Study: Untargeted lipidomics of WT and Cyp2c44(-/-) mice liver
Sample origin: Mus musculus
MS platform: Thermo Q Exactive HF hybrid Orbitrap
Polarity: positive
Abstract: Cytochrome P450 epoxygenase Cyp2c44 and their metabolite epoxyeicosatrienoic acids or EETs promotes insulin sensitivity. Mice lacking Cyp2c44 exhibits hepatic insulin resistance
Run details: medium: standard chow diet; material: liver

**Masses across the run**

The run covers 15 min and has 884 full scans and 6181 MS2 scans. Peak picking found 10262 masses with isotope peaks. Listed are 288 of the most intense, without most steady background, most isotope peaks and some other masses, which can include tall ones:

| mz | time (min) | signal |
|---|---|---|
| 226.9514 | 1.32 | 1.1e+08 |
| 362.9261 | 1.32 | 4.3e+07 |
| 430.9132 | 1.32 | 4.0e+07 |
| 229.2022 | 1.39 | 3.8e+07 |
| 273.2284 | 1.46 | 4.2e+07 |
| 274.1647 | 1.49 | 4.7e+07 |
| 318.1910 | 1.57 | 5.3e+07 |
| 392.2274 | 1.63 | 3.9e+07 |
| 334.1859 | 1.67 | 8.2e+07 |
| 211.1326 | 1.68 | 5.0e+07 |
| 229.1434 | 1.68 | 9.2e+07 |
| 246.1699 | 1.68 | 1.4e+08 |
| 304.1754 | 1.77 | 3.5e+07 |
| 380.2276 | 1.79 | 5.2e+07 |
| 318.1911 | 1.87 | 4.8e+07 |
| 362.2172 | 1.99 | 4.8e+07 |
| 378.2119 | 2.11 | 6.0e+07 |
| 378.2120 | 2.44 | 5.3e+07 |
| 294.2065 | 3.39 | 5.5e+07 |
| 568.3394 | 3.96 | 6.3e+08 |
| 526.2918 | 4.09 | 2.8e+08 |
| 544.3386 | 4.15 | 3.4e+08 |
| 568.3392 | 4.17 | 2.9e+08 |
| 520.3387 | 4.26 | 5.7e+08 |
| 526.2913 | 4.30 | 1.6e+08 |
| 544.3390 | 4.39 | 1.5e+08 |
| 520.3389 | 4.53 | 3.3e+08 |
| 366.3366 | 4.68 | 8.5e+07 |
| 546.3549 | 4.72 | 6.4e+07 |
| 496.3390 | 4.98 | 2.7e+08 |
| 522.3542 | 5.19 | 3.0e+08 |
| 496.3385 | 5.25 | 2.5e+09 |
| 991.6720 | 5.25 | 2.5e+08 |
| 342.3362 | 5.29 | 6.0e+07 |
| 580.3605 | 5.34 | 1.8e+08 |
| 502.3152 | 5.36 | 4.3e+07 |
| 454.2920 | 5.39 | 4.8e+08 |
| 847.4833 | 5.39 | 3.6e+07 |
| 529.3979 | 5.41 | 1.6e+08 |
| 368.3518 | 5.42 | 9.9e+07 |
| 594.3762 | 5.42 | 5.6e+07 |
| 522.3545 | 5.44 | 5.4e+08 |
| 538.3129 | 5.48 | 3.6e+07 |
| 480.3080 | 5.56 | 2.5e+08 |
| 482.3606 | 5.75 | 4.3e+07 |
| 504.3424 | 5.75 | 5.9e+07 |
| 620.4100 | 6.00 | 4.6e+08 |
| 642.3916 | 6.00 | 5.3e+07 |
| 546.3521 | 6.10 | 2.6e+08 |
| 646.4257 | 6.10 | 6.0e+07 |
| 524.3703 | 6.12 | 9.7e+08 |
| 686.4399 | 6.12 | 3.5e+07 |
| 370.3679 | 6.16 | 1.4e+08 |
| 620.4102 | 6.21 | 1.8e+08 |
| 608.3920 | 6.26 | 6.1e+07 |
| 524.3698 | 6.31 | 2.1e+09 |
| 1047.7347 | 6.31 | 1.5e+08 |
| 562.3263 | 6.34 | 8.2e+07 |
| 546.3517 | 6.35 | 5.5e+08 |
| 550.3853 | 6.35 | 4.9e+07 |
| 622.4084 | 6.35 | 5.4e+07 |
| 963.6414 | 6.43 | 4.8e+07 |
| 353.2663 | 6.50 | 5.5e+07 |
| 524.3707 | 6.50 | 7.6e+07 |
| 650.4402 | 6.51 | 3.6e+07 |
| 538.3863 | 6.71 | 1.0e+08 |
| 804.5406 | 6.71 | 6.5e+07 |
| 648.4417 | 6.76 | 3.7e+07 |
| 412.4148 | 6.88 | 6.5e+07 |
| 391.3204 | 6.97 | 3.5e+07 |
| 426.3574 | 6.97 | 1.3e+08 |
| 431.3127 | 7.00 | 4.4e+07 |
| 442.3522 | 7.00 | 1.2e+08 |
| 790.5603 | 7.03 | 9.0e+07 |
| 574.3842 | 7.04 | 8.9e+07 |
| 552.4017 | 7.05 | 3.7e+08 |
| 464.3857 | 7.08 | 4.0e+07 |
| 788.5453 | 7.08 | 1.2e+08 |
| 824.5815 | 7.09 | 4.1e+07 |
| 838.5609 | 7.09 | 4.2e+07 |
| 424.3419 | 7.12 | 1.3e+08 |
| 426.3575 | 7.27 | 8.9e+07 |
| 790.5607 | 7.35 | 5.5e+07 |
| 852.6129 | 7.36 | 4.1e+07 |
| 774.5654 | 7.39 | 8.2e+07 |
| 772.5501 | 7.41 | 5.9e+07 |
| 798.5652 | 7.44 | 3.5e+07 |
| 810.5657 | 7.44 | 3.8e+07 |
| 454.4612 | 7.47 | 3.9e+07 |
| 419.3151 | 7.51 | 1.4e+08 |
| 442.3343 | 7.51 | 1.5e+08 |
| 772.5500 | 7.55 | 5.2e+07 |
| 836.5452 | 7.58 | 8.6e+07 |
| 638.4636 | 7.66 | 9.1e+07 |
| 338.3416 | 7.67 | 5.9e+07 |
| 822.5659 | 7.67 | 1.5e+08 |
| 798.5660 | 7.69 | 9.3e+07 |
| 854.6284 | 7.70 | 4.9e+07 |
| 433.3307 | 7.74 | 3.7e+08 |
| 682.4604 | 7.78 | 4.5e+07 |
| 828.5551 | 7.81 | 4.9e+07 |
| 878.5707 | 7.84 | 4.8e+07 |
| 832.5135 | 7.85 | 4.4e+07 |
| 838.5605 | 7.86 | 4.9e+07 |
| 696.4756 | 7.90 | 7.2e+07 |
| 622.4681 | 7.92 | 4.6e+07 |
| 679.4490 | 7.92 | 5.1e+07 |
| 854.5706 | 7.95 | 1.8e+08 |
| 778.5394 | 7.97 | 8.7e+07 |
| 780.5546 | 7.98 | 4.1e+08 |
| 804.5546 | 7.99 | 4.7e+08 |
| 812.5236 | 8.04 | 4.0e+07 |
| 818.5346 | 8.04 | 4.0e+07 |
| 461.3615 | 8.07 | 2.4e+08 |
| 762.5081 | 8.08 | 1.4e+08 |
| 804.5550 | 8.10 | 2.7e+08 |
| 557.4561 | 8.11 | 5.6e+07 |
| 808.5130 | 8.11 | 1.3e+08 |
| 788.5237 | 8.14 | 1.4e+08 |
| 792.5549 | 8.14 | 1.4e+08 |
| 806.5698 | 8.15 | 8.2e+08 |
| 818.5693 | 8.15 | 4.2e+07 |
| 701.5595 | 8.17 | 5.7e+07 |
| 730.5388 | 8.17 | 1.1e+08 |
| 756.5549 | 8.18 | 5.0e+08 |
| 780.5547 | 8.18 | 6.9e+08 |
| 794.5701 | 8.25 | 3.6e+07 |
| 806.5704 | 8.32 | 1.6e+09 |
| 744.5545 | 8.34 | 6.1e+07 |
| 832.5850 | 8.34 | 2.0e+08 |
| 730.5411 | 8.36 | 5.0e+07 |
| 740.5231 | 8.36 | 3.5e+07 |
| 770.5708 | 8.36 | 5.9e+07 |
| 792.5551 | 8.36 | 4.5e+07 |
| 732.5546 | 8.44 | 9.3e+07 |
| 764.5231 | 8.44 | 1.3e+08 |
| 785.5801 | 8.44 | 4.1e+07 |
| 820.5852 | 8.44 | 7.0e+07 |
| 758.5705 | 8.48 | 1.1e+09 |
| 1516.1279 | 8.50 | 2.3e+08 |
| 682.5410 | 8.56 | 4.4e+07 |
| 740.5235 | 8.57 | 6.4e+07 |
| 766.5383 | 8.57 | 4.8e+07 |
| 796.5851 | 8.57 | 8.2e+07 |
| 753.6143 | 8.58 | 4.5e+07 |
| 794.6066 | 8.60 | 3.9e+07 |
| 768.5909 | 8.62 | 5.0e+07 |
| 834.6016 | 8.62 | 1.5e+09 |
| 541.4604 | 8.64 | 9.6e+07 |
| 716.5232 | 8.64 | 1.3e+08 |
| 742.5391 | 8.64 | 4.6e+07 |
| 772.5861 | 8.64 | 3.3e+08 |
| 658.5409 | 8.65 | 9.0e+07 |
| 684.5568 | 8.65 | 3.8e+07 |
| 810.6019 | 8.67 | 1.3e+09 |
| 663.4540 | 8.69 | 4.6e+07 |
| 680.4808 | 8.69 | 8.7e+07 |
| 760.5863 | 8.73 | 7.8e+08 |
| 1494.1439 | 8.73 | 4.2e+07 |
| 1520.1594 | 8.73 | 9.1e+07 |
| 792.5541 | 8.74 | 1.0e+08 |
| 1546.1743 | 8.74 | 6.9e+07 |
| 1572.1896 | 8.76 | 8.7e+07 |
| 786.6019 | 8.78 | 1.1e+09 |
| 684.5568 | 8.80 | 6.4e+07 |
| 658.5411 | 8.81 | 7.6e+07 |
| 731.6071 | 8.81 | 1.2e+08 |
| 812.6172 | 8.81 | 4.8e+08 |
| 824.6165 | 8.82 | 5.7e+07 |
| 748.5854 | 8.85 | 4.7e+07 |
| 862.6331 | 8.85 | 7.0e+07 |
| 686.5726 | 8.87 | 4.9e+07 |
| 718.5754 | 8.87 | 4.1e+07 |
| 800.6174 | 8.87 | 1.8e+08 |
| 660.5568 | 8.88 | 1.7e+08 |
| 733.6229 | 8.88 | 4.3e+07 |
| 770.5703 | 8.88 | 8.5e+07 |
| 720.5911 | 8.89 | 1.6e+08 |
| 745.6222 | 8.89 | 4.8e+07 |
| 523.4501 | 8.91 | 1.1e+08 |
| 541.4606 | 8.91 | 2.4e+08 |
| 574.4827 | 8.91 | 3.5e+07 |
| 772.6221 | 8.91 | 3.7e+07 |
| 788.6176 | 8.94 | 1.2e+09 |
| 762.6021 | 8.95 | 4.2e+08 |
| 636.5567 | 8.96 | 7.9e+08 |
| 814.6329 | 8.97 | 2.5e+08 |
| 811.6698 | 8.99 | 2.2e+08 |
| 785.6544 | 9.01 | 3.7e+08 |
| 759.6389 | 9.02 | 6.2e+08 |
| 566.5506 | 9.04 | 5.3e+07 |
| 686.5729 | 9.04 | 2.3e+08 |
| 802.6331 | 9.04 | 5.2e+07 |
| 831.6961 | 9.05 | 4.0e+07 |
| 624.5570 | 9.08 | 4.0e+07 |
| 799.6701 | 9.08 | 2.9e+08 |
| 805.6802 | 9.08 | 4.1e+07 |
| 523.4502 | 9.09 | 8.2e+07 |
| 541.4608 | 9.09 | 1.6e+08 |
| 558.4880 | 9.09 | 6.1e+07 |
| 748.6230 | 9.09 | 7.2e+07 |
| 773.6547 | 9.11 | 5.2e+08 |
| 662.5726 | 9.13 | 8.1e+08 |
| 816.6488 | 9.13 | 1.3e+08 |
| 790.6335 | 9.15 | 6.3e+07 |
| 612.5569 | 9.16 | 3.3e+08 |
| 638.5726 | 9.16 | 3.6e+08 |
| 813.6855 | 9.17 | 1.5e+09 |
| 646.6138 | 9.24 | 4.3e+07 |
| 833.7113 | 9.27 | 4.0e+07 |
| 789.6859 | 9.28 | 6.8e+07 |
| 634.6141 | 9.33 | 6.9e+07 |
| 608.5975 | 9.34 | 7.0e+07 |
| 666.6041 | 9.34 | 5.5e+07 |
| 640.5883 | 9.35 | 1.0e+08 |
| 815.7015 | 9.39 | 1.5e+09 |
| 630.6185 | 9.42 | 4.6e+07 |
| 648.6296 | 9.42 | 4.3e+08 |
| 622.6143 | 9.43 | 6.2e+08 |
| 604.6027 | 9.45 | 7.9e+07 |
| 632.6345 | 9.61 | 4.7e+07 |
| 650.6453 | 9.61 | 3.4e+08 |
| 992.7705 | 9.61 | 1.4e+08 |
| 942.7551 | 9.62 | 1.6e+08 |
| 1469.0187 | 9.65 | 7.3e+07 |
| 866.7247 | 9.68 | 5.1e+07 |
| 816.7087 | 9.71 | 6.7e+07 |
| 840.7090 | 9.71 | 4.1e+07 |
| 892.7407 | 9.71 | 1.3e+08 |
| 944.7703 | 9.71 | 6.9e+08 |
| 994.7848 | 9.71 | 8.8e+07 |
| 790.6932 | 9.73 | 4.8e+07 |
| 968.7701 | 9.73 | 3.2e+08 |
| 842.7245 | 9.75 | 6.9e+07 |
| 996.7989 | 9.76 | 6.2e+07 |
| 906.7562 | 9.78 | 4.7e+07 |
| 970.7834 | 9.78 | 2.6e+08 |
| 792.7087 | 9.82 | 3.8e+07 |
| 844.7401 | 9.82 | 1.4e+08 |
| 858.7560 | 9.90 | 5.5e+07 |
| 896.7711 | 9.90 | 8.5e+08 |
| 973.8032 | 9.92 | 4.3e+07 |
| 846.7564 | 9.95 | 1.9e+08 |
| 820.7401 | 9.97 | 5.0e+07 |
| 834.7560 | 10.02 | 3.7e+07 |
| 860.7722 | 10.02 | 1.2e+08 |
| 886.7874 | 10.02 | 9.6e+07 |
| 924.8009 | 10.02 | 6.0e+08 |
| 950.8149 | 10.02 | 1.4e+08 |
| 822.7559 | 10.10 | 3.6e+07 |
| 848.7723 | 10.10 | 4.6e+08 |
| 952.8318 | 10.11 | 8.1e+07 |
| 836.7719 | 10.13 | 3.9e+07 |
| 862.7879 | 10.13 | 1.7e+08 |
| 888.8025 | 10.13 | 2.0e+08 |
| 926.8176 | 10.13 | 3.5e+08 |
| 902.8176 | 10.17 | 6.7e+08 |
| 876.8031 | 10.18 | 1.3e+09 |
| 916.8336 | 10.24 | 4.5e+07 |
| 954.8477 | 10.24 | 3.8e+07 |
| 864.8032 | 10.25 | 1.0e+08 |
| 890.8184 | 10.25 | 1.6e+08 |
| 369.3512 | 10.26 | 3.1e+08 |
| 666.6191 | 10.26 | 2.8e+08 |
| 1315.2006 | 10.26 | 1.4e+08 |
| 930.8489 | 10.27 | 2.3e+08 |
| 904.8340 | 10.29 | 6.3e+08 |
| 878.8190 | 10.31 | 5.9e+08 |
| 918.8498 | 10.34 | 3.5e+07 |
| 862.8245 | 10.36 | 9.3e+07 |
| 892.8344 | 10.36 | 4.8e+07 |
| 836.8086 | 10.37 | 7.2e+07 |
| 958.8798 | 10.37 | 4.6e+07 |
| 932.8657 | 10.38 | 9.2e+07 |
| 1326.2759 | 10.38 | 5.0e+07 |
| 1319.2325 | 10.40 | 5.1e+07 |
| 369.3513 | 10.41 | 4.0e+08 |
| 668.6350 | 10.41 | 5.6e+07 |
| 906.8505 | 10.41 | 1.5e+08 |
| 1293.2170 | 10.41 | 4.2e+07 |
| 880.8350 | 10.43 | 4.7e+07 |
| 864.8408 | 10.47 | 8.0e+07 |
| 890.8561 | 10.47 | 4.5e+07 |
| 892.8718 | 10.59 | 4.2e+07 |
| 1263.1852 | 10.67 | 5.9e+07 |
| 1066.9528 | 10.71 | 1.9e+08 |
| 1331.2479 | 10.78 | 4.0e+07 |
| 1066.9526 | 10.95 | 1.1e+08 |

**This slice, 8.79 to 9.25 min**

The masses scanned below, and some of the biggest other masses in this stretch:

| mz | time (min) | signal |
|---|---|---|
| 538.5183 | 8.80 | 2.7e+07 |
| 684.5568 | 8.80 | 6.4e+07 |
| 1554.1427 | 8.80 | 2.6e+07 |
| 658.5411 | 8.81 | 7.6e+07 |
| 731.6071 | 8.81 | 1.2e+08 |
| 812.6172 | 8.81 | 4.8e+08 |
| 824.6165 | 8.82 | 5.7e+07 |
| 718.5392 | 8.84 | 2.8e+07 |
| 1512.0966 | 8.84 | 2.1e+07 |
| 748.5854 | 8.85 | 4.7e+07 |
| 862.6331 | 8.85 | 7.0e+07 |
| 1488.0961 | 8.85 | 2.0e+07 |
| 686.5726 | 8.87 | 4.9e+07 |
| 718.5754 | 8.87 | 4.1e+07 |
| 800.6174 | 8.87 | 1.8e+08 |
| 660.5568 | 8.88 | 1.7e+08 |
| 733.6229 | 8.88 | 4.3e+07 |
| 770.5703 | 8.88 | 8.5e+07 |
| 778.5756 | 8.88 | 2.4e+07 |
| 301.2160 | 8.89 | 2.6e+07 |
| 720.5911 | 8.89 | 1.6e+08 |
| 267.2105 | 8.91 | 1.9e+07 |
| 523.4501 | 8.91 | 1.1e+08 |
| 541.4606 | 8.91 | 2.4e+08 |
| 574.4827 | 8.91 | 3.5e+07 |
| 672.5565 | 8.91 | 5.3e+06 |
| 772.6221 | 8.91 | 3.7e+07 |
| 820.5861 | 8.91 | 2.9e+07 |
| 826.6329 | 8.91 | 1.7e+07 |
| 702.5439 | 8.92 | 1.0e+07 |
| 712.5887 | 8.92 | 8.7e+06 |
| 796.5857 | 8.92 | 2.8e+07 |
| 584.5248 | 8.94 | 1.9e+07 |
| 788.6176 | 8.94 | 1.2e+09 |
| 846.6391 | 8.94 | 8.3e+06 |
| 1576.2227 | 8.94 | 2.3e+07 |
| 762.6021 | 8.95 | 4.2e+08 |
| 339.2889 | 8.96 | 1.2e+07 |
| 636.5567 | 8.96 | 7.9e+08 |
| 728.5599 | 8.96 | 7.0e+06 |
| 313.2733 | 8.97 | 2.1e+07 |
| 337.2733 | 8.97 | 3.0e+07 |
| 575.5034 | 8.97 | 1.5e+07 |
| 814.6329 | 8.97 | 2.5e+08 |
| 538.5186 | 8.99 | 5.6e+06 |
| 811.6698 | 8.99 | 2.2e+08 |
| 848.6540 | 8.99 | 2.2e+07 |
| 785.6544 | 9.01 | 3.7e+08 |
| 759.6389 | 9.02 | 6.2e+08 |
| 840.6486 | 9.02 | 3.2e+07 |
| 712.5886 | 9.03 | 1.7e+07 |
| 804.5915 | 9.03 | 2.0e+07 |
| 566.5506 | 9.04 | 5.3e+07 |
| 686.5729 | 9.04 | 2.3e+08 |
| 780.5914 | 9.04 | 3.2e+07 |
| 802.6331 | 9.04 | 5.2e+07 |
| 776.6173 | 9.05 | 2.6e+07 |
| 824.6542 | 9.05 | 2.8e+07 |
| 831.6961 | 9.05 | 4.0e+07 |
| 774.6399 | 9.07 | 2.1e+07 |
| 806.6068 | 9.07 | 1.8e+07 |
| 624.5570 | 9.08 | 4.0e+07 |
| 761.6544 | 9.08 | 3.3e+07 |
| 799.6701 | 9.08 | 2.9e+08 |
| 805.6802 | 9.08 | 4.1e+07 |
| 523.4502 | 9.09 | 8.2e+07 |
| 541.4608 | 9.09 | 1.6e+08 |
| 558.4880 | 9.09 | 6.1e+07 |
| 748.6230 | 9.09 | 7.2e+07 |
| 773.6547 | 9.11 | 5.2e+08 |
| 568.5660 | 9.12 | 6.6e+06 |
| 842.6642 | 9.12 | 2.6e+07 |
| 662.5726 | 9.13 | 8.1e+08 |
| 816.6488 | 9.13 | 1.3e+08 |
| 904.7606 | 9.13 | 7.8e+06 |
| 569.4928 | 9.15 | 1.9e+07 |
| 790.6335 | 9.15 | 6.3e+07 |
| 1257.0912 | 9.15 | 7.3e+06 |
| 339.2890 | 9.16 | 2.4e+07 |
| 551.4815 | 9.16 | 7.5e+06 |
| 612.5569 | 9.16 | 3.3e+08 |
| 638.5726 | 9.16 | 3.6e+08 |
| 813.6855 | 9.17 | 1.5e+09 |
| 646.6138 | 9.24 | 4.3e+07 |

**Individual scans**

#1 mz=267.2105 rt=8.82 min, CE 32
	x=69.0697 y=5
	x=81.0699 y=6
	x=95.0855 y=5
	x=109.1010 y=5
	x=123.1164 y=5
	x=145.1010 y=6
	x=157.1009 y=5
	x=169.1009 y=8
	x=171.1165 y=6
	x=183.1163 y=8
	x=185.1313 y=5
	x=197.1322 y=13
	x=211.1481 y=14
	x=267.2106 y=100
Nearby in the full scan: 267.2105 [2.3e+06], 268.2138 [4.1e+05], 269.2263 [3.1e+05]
Peaks explained: 211.1481 C16H19+, 197.1322 C15H17+, 183.1163 C14H15+. The ion is C20H27+.

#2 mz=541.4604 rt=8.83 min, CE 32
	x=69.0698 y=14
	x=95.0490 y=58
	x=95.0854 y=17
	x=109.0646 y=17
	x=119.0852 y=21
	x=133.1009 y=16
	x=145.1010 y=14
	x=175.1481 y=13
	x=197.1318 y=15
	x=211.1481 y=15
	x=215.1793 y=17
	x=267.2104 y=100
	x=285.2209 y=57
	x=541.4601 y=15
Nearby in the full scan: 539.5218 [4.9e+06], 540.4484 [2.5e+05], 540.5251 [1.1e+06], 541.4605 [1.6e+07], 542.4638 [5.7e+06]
The ion is C36H61O3+.
Chance of each structure for C36H60O3 [M+H]+:
CCCCCCCCCCCCCCCC(=O)OCC=C(C)C=CC=C(C)C=CC12OC1(C)CCCC2(C)C 16%
none of these 84%

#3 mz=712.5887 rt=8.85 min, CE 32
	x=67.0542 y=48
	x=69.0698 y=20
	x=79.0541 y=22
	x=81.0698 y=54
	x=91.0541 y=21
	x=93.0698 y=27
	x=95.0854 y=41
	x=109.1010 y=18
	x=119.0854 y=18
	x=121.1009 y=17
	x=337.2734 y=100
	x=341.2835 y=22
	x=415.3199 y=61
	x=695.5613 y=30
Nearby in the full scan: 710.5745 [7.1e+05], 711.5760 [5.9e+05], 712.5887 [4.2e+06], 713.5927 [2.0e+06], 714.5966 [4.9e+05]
Peaks explained: 415.3199 C27H43O3+, 337.2734 C21H37O3+. diacylglycerol; DG 18:2_24:5; C45H74O5; [M+NH4]+.

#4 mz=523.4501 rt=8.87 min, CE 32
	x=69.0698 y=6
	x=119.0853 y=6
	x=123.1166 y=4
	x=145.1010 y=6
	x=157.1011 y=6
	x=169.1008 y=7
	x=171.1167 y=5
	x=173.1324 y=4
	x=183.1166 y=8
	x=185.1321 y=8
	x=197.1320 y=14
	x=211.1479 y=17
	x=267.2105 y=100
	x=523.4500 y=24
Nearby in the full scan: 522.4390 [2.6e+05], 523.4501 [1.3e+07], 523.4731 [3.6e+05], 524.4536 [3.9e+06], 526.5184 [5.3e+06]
Assigned product ions: 267.2105 C20H27+, 211.1479 C16H19+, 197.1320 C15H17+, 185.1321 C14H17+. The ion is C36H59O2+.
Chance of each structure:
CCCCCCCCCCCCCCCC(=O)OCC=C(C)C=CC=C(C)C#CC1=C(C)CCCC1(C)C as [M+H]+ (in silico) 7%
CCCCCCCCCCCCCCCC(=O)OCC=C(C)C(O)C#CC(C)=CCC1=C(C)CCCC1(C)C as [M+H-H2O]+ 3%
none of these 90%

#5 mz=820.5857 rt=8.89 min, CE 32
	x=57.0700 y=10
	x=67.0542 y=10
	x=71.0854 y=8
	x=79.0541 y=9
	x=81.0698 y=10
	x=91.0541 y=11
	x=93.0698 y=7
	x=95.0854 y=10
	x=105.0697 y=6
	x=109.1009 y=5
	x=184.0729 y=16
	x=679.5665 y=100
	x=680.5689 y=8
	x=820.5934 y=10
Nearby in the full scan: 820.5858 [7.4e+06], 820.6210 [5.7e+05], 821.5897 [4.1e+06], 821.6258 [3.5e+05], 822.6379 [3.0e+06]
The ion is C47H83NO8P+.

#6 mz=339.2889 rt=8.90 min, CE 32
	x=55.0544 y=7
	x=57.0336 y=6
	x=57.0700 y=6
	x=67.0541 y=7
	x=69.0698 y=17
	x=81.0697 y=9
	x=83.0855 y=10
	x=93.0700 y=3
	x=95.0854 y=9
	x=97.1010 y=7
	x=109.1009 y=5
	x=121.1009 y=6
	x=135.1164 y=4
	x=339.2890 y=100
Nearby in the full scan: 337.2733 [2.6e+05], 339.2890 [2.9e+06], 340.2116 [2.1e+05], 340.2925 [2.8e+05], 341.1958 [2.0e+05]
Peaks explained: 83.0855 C6H11+, 69.0698 C5H9+. The ion is C21H39O3+. Possibly formed in the source.

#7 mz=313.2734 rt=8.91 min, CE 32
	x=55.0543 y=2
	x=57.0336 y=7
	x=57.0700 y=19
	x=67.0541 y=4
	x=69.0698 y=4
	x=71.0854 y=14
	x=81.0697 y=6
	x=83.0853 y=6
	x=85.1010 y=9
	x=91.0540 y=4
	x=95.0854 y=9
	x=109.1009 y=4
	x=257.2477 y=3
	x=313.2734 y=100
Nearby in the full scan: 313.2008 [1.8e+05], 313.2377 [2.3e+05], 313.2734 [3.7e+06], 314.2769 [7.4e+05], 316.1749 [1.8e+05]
The ion is C19H37O3+. Possibly formed in the source.

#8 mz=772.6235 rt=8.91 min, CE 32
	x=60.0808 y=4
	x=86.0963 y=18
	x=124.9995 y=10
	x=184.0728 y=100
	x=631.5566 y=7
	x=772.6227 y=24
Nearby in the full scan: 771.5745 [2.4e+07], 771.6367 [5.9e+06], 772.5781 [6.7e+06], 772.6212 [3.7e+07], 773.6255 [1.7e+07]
Assigned product ions: 184.0728 C5H15NO4P+, 124.9995 C2H6O4P+, 86.0963 C5H12N+, 60.0808 C3H10N+. ether phosphatidylcholine; PC O-36:2; C44H86NO7P; [M+H]+.

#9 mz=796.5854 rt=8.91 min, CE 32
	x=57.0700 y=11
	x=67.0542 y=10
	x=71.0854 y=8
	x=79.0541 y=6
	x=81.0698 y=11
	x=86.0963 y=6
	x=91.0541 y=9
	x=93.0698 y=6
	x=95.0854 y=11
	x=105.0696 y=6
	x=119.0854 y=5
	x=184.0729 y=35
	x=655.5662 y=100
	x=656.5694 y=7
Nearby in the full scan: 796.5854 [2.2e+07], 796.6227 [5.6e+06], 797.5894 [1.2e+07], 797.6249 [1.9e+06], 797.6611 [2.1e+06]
Assigned ions: 655.5662 C43H75O4+, 184.0729 C5H15NO4P+, 81.0698 C6H9+. The ion is C45H83NO8P+. Likely class: Glycerophospholipids.

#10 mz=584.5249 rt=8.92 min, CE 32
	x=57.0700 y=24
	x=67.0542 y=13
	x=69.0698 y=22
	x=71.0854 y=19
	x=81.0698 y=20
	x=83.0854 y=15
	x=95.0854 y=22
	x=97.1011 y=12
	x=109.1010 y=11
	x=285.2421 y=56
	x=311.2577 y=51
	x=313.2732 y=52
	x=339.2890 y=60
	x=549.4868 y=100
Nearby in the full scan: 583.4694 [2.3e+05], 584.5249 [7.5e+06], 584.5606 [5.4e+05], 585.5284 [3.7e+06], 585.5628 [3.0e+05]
diacylglycerol; DG 32:1; C35H66O5; [M+NH4]+.

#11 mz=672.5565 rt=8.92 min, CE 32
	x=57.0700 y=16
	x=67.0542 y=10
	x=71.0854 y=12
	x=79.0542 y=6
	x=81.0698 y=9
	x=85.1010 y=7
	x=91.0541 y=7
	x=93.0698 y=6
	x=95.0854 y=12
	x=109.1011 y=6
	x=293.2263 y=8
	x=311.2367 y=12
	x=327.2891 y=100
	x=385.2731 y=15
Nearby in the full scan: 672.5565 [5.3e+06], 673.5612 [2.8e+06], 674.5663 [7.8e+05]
Peaks explained: 385.2731 C25H37O3+, 327.2891 C20H39O3+, 311.2367 C22H31O+, 95.0854 C7H11+, 71.0854 C5H11+, 57.0700 C4H9+. Level 3: DG 17:0_22:6 | C42H70O5 | [M+NH4]+.

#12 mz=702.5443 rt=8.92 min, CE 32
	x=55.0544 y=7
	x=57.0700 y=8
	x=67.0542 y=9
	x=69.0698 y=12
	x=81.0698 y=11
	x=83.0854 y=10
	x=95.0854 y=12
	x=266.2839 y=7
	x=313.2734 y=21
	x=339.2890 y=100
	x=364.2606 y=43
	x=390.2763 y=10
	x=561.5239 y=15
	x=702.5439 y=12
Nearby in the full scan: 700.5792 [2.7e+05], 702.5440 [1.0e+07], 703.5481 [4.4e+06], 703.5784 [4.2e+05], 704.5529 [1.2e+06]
Assigned product ions: 561.5239 C37H69O3+, 339.2890 C21H39O3+, 313.2734 C19H37O3+, 95.0854 C7H11+, 81.0698 C6H9+, 69.0698 C5H9+. C39H77NO7P+; most likely C39H76NO7P as [M+H]+. No structure assigned. Likely class: Glycerophospholipids.

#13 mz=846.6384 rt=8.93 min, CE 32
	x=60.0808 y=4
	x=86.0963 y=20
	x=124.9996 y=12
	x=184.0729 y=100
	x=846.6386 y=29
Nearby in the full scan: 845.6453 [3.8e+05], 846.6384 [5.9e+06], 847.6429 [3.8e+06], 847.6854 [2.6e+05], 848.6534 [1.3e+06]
Peaks explained: 184.0729 C5H15NO4P+, 124.9996 C2H6O4P+, 86.0963 C5H12N+. ether phosphatidylcholine; PC O-42:7; C50H88NO7P; [M+H]+. Only the total of carbons and double bonds is known.

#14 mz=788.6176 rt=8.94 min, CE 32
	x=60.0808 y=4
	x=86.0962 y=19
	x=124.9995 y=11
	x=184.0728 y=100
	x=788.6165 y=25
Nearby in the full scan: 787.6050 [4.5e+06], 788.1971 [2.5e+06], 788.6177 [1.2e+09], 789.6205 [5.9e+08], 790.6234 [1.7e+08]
Peaks explained: 184.0728 C5H15NO4P+, 124.9995 C2H6O4P+, 86.0962 C5H12N+. Level 3: PC 36:1 | C44H86NO8P | [M+H]+.

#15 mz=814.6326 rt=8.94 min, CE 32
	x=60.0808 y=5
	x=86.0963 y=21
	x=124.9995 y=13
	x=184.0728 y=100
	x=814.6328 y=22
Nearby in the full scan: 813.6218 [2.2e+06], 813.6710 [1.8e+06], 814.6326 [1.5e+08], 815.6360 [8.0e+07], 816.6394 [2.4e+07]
Peaks explained: 184.0728 C5H15NO4P+, 124.9995 C2H6O4P+, 86.0963 C5H12N+. Fragments are those of a phosphatidylcholine. Mass fits PC 38:2, C46H88NO8P, as [M+H]+.

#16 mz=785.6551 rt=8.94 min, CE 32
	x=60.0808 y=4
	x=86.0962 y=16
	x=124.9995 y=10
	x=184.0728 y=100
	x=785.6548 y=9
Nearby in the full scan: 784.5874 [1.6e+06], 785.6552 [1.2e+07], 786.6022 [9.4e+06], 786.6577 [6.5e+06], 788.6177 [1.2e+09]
Assigned ions: 184.0728 C5H15NO4P+, 124.9995 C2H6O4P+, 86.0962 C5H12N+. sphingomyelin; SM 40:2;O2; C45H89N2O6P; [M+H]+.

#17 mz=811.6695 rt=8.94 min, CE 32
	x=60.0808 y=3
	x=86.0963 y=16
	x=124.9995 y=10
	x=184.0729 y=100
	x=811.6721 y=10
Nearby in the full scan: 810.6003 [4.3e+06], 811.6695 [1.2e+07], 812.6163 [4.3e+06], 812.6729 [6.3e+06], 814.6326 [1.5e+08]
Assigned ions: 184.0729 C5H15NO4P+, 124.9995 C2H6O4P+, 86.0963 C5H12N+. [M+H]+ of SM 42:3;O2, C47H91N2O6P (rule-based lipid annotation).

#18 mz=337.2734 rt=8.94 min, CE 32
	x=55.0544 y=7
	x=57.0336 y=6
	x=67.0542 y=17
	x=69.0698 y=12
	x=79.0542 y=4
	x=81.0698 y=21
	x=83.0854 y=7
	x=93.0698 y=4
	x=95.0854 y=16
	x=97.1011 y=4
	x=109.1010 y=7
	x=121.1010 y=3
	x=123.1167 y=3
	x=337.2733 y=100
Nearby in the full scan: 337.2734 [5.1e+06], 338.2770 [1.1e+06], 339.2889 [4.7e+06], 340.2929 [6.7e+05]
Fragments: 95.0854 C7H11+, 81.0698 C6H9+, 69.0698 C5H9+, 67.0542 C5H7+. The ion is C21H37O3+. Possibly formed in the source.

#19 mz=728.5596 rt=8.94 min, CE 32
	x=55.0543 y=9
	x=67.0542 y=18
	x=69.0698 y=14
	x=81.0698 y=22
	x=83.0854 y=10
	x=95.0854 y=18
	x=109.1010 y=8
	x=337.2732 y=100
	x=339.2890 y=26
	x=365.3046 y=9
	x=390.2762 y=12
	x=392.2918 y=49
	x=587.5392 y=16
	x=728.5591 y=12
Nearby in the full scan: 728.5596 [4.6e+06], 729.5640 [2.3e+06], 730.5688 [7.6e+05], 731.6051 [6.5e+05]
Fragment formulas: 587.5392 C39H71O3+, 339.2890 C21H39O3+, 337.2732 C21H37O3+, 95.0854 C7H11+, 81.0698 C6H9+, 67.0542 C5H7+. C41H79NO7P+; most likely C41H78NO7P as [M+H]+. No structure assigned.

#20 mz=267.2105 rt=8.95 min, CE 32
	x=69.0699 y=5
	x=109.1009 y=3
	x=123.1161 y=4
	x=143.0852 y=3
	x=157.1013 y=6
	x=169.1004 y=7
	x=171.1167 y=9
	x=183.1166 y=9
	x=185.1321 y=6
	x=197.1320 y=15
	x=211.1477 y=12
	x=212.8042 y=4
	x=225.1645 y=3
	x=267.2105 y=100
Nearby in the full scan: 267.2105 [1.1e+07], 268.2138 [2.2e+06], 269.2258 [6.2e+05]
Comes out with scan 2, which has this ion among its fragments, so it may be a piece broken off in the ion source. Without that clue: The ion is C20H27+.

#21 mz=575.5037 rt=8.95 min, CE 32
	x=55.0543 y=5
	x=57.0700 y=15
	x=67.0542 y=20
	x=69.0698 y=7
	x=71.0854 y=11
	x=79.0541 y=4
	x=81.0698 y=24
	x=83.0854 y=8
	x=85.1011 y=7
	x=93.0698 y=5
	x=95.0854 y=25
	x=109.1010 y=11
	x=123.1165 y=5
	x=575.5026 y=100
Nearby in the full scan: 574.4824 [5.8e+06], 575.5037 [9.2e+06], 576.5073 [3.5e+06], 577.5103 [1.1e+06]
Fragments: 95.0854 C7H11+, 81.0698 C6H9+, 67.0542 C5H7+. The ion is C37H67O4+.

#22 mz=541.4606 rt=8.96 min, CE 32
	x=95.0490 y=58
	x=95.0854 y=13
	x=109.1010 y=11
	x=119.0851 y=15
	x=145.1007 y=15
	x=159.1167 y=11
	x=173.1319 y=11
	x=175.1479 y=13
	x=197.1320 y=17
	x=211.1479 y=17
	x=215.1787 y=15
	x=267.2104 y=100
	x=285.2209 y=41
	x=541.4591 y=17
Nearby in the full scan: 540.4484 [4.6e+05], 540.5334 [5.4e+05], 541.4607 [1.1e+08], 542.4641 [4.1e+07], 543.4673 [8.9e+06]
Peaks explained: 285.2209 C20H29O+, 267.2104 C20H27+, 197.1320 C15H17+, 95.0490 C6H7O+. The ion is C36H61O3+.
Chance of each structure for C36H60O3 [M+H]+:
CCCCCCCCCCCCCCCC(=O)OCC=C(C)C=CC=C(C)C=CC12OC1(C)CCCC2(C)C 16%
none of these 84%

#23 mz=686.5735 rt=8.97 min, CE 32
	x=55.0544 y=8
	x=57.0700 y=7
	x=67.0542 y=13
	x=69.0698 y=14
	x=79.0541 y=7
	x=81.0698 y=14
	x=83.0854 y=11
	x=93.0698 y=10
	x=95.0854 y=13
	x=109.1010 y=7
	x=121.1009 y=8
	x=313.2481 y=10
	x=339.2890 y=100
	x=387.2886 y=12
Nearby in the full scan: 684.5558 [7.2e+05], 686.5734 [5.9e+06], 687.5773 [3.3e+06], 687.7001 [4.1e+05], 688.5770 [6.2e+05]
Lipid: DG 18:1_22:5 (C43H72O5, [M+NH4]+).

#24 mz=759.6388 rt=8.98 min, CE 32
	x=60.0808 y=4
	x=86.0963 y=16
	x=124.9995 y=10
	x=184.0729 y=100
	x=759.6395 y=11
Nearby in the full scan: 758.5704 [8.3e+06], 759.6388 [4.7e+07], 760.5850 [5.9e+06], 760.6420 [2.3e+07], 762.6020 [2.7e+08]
Fragments: 184.0729 C5H15NO4P+, 124.9995 C2H6O4P+, 86.0963 C5H12N+. sphingomyelin; SM 38:1;O2; C43H87N2O6P; [M+H]+.

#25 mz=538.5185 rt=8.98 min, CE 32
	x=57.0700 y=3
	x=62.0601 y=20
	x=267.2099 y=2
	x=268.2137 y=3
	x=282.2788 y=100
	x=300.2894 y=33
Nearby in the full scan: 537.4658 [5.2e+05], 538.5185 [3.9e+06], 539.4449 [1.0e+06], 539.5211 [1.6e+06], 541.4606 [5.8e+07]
Fragment formulas: 300.2894 C18H38NO2+, 282.2788 C18H36NO+, 62.0601 C2H8NO+. C34H68NO3+; most likely C34H67NO3 as [M+H]+. No structure assigned.
Chance of each structure for C34H67NO3 [M+H]+:
2-(hexadecanoylamino)ethyl hexadecanoate, CCCCCCCCCCCCCCCC(=O)NCCOC(=O)CCCCCCCCCCCCCCC 28%
N-hexadecanoyl-N-(2-hydroxyethyl)hexadecanamide, CCCCCCCCCCCCCCCC(=O)N(CCO)C(=O)CCCCCCCCCCCCCCC 18%
2-(2-heptylnonanoylamino)ethyl 2-hexyldecanoate, CCCCCCCCC(CCCCCC)C(=O)OCCNC(=O)C(CCCCCCC)CCCCCCC 4%
none of these 50%

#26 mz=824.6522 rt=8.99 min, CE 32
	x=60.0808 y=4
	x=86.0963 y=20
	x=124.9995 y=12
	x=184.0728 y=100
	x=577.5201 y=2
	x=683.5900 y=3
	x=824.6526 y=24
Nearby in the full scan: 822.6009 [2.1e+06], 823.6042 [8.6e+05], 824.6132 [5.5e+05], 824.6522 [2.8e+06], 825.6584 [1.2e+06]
Assigned product ions: 184.0728 C5H15NO4P+, 124.9995 C2H6O4P+, 86.0963 C5H12N+. [M+H]+ of PC O-40:4, C48H90NO7P (rule-based lipid annotation). Only the total of carbons and double bonds is known.

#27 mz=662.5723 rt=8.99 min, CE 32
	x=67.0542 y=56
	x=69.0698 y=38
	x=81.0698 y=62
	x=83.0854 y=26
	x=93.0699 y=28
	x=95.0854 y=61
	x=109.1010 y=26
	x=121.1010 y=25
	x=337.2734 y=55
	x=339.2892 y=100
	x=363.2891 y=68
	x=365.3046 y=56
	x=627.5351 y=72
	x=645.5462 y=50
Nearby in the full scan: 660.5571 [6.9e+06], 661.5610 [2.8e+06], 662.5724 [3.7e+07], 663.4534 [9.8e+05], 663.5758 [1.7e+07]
Fragment formulas: 627.5351 C41H71O4+, 363.2891 C23H39O3+, 339.2892 C21H39O3+, 95.0854 C7H11+, 81.0698 C6H9+, 67.0542 C5H7+. Level 3: DG 38:4 | C41H72O5 | [M+NH4]+.

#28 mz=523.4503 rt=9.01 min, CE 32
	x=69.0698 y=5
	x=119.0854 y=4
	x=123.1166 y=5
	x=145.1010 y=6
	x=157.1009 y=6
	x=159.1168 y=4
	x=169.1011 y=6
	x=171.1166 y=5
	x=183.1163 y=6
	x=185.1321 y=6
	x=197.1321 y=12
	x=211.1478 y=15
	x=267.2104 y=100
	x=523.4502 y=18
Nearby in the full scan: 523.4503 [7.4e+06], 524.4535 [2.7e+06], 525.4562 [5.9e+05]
Fragment formulas: 267.2104 C20H27+, 211.1478 C16H19+, 197.1321 C15H17+, 185.1321 C14H17+, 183.1163 C14H15+, 145.1010 C11H13+. The ion is C36H59O2+.
Chance of each structure:
CCCCCCCCCCCCCCCC(=O)OCC=C(C)C=CC=C(C)C#CC1=C(C)CCCC1(C)C as [M+H]+ (in silico) 7%
CCCCCCCCCCCCCCCC(=O)OCC=C(C)C(O)C#CC(C)=CCC1=C(C)CCCC1(C)C as [M+H-H2O]+ 3%
none of these 90%

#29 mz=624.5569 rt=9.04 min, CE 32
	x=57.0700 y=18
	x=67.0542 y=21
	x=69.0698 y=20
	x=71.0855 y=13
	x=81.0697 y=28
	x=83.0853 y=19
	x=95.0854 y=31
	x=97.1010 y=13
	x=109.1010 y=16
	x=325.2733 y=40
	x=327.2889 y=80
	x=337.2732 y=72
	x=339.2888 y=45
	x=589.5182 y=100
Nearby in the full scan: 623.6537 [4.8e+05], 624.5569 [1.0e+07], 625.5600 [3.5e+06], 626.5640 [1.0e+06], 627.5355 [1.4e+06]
Fragment formulas: 589.5182 C38H69O4+, 339.2888 C21H39O3+, 337.2732 C21H37O3+, 327.2889 C20H39O3+. DG 35:2, C38H70O5, [M+NH4]+; diacylglycerol by its class-specific fragments. Sum composition; the individual chains are not resolved.

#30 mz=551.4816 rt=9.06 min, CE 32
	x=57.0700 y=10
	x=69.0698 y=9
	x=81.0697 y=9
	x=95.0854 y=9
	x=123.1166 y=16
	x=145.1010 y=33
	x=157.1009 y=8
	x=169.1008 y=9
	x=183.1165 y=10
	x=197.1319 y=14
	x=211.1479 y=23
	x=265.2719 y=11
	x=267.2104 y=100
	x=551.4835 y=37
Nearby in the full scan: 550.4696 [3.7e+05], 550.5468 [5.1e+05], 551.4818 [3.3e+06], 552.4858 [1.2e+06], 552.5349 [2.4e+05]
Fragment formulas: 267.2104 C20H27+, 145.1010 C11H13+. Best ion formula, uncertain: C38H63O2+.
Chance of each structure for C38H62O2 [M+H]+:
CCCCCCCCCCCCCCCCCC(=O)OCC=C(C)C=CC=C(C)C=CC1=C(C)C=CCC1(C)C (in silico) 18%
none of these 82%

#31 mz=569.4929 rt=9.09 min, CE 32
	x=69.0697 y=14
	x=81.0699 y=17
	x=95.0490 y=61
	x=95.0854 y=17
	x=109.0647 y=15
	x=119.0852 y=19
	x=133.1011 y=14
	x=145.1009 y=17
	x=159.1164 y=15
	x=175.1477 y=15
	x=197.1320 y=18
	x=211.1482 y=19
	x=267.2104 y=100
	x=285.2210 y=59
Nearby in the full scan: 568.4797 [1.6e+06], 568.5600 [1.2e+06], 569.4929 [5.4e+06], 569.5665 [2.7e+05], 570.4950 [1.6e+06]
Assigned product ions: 285.2210 C20H29O+, 267.2104 C20H27+, 211.1482 C16H19+, 197.1320 C15H17+, 119.0852 C9H11+, 95.0490 C6H7O+. Best ion formula, uncertain: C38H65O3+.

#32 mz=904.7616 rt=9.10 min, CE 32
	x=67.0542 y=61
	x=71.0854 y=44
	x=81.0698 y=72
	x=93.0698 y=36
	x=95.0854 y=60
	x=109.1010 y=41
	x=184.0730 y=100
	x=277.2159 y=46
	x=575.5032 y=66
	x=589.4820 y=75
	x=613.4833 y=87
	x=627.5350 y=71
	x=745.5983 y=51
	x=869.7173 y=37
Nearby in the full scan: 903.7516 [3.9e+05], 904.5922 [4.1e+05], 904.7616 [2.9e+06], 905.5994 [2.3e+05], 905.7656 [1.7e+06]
Fragments with one fitting formula: 109.1010 C8H13+, 95.0854 C7H11+, 81.0698 C6H9+, 71.0854 C5H11+, 67.0542 C5H7+.

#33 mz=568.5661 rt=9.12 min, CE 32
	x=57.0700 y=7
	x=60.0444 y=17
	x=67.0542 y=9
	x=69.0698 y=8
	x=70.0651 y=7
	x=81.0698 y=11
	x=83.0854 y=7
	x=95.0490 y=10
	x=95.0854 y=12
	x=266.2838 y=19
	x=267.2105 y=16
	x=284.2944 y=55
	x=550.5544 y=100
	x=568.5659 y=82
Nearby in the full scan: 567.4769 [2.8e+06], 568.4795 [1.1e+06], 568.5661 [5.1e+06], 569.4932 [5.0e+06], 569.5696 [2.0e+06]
Assigned product ions: 550.5544 C36H72NO2+, 284.2944 C18H38NO+. Level 3: C36H73NO3 | [M+H]+ | Cer 36:0;O2 or isomer.

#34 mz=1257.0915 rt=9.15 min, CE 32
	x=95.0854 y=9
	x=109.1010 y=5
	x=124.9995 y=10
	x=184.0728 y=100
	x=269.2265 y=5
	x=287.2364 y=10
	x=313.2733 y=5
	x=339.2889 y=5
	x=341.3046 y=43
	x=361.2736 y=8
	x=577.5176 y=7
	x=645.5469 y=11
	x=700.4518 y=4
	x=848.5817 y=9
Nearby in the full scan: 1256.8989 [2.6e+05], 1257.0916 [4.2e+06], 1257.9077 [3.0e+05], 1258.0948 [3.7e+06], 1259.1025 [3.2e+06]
Fragments with one fitting formula: 109.1010 C8H13+, 95.0854 C7H11+.

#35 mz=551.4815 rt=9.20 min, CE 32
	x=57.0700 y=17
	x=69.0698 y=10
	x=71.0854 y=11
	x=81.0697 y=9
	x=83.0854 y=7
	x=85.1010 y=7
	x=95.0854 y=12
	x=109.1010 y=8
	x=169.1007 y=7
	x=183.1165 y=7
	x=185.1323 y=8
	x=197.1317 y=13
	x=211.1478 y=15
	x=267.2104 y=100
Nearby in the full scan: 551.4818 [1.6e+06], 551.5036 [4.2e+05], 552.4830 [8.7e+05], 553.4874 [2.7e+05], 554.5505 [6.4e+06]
Assigned ions: 267.2104 C20H27+, 211.1478 C16H19+, 197.1317 C15H17+, 95.0854 C7H11+, 71.0854 C5H11+, 57.0700 C4H9+. Best ion formula, uncertain: C38H63O2+.
Chance of each structure for C38H62O2 [M+H]+:
CCCCCCCCCCCCCCCCCC(=O)OCC=C(C)C=CC=C(C)C=CC1=C(C)C=CCC1(C)C (in silico) 18%
none of these 82%

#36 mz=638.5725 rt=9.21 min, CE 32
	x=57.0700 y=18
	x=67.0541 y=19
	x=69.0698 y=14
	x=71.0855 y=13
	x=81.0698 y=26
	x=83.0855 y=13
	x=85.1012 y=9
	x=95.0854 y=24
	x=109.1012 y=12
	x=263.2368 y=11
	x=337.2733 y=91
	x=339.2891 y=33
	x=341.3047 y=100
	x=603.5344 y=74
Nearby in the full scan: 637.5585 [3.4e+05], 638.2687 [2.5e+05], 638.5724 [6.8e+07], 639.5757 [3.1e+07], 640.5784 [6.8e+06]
Assigned ions: 603.5344 C39H71O4+, 341.3047 C21H41O3+, 339.2891 C21H39O3+, 337.2733 C21H37O3+, 95.0854 C7H11+, 81.0698 C6H9+. diacylglycerol; DG 36:2; C39H72O5; [M+NH4]+. Only the total of carbons and double bonds is known.

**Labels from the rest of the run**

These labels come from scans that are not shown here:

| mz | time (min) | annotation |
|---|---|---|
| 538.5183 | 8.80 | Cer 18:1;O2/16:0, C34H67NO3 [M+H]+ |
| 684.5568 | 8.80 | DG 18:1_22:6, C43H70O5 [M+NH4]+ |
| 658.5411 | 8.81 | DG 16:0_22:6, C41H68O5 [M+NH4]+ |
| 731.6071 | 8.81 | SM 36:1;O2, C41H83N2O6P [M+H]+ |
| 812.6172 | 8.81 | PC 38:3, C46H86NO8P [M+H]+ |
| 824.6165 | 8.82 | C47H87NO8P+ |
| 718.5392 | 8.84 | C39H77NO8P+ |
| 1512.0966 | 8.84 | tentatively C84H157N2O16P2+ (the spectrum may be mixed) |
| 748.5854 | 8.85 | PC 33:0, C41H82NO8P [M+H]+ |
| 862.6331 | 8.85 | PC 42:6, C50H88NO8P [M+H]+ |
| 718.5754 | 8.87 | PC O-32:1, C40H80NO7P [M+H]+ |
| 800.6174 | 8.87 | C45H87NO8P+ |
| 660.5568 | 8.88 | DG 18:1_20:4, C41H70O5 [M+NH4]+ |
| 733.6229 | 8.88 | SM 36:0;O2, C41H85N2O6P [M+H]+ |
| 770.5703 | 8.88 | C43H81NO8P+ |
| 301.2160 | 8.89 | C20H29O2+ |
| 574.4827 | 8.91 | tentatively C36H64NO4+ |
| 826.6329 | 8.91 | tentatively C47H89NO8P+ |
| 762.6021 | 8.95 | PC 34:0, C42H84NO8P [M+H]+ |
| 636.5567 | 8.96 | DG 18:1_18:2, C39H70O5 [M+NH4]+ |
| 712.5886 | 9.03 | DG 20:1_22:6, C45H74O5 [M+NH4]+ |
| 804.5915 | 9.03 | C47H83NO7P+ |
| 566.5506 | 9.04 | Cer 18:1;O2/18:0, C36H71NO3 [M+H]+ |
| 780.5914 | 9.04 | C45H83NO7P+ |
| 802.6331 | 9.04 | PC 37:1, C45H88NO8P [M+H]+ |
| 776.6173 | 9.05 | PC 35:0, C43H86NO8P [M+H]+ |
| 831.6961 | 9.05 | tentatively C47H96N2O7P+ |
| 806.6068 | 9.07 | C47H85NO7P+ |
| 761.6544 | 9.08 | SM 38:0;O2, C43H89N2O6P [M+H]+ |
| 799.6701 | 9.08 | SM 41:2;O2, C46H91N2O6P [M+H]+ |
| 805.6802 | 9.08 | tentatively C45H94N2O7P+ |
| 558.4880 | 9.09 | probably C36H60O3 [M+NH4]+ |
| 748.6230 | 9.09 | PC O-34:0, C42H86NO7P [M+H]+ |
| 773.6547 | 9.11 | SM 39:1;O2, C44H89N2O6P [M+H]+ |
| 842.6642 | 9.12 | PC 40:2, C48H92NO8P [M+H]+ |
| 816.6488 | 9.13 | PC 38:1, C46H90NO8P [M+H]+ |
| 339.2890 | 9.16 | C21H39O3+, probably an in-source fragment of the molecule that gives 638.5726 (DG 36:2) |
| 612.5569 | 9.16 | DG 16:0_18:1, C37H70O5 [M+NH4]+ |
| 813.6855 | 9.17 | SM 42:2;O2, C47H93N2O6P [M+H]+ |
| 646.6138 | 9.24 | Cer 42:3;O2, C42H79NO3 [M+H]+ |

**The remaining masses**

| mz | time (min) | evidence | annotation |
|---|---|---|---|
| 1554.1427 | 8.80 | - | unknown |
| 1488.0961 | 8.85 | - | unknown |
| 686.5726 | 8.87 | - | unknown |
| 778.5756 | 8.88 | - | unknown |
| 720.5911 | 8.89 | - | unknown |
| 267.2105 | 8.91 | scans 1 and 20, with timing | C20H27+, probably an in-source fragment of the molecule that gives 541.4606 (C36H61O3+) |
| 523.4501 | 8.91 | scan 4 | C36H59O2+ |
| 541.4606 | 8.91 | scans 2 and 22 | C36H61O3+ |
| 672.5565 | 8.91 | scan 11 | DG 17:0_22:6, C42H70O5 [M+NH4]+ |
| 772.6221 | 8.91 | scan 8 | PC O-36:2, C44H86NO7P [M+H]+ |
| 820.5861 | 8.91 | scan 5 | C47H83NO8P+ |
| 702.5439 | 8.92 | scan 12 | probably C39H76NO7P [M+H]+ |
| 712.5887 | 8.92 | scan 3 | DG 18:2_24:5, C45H74O5 [M+NH4]+ |
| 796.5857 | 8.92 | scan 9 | C45H83NO8P+ |
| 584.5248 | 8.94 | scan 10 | DG 32:1, C35H66O5 [M+NH4]+ |
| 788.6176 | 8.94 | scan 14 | PC 36:1, C44H86NO8P [M+H]+ |
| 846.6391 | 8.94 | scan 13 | PC O-42:7, C50H88NO7P [M+H]+ |
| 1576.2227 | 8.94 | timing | probably [2M+H]+ of the molecule that gives 788.6176 (PC 36:1) |
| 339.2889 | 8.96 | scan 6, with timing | C21H39O3+, probably an in-source fragment of the molecule that gives 584.5248 (DG 32:1) |
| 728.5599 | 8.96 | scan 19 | probably C41H78NO7P [M+H]+ |
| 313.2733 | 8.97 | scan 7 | C19H37O3+ |
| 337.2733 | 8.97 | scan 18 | C21H37O3+ |
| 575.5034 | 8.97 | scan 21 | C37H67O4+ |
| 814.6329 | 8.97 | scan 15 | PC 38:2, C46H88NO8P [M+H]+ |
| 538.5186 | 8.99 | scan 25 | probably C34H67NO3 [M+H]+ |
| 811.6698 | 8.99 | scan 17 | SM 42:3;O2, C47H91N2O6P [M+H]+ |
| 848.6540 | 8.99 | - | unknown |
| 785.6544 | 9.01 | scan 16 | SM 40:2;O2, C45H89N2O6P [M+H]+ |
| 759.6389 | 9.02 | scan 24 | SM 38:1;O2, C43H87N2O6P [M+H]+ |
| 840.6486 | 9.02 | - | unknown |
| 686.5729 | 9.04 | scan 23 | DG 18:1_22:5, C43H72O5 [M+NH4]+ |
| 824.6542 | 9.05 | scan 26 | PC O-40:4, C48H90NO7P [M+H]+ |
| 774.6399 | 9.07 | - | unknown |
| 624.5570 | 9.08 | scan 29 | DG 35:2, C38H70O5 [M+NH4]+ |
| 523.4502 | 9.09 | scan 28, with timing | probably [M+H-H2O]+ of the molecule that gives 558.4880 (C36H60O3) |
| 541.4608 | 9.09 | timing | probably [M+H]+ of the molecule that gives 558.4880 (C36H60O3) |
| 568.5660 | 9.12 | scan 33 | tentatively Cer 36:0;O2 or an isomer, C36H73NO3 [M+H]+ |
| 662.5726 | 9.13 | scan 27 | DG 38:4, C41H72O5 [M+NH4]+ |
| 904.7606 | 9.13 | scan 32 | unknown |
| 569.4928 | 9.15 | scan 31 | tentatively C38H65O3+ |
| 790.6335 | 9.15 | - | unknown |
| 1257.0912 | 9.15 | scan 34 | unknown |
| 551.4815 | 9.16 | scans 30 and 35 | tentatively C38H63O2+ |
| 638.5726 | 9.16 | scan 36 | DG 36:2, C39H72O5 [M+NH4]+ |

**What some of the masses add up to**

- At 8.94 min, 2 masses probably come from one molecule, PC 36:1 (C44H86NO8P): 788.6176 [M+H]+ and 1576.2227 [2M+H]+.
- At 8.94 min, 2 masses probably come from one molecule, DG 32:1 (C35H66O5): 584.5248 [M+NH4]+ and 339.2889 fragment.
- At 9.09 min, 3 masses probably come from one molecule, C36H60O3: 558.4880 [M+NH4]+, 541.4608 [M+H]+ and 523.4502 [M+H-H2O]+.
- At 9.16 min, 2 masses probably come from one molecule, DG 36:2 (C39H72O5): 638.5726 [M+NH4]+ and 339.2890 fragment.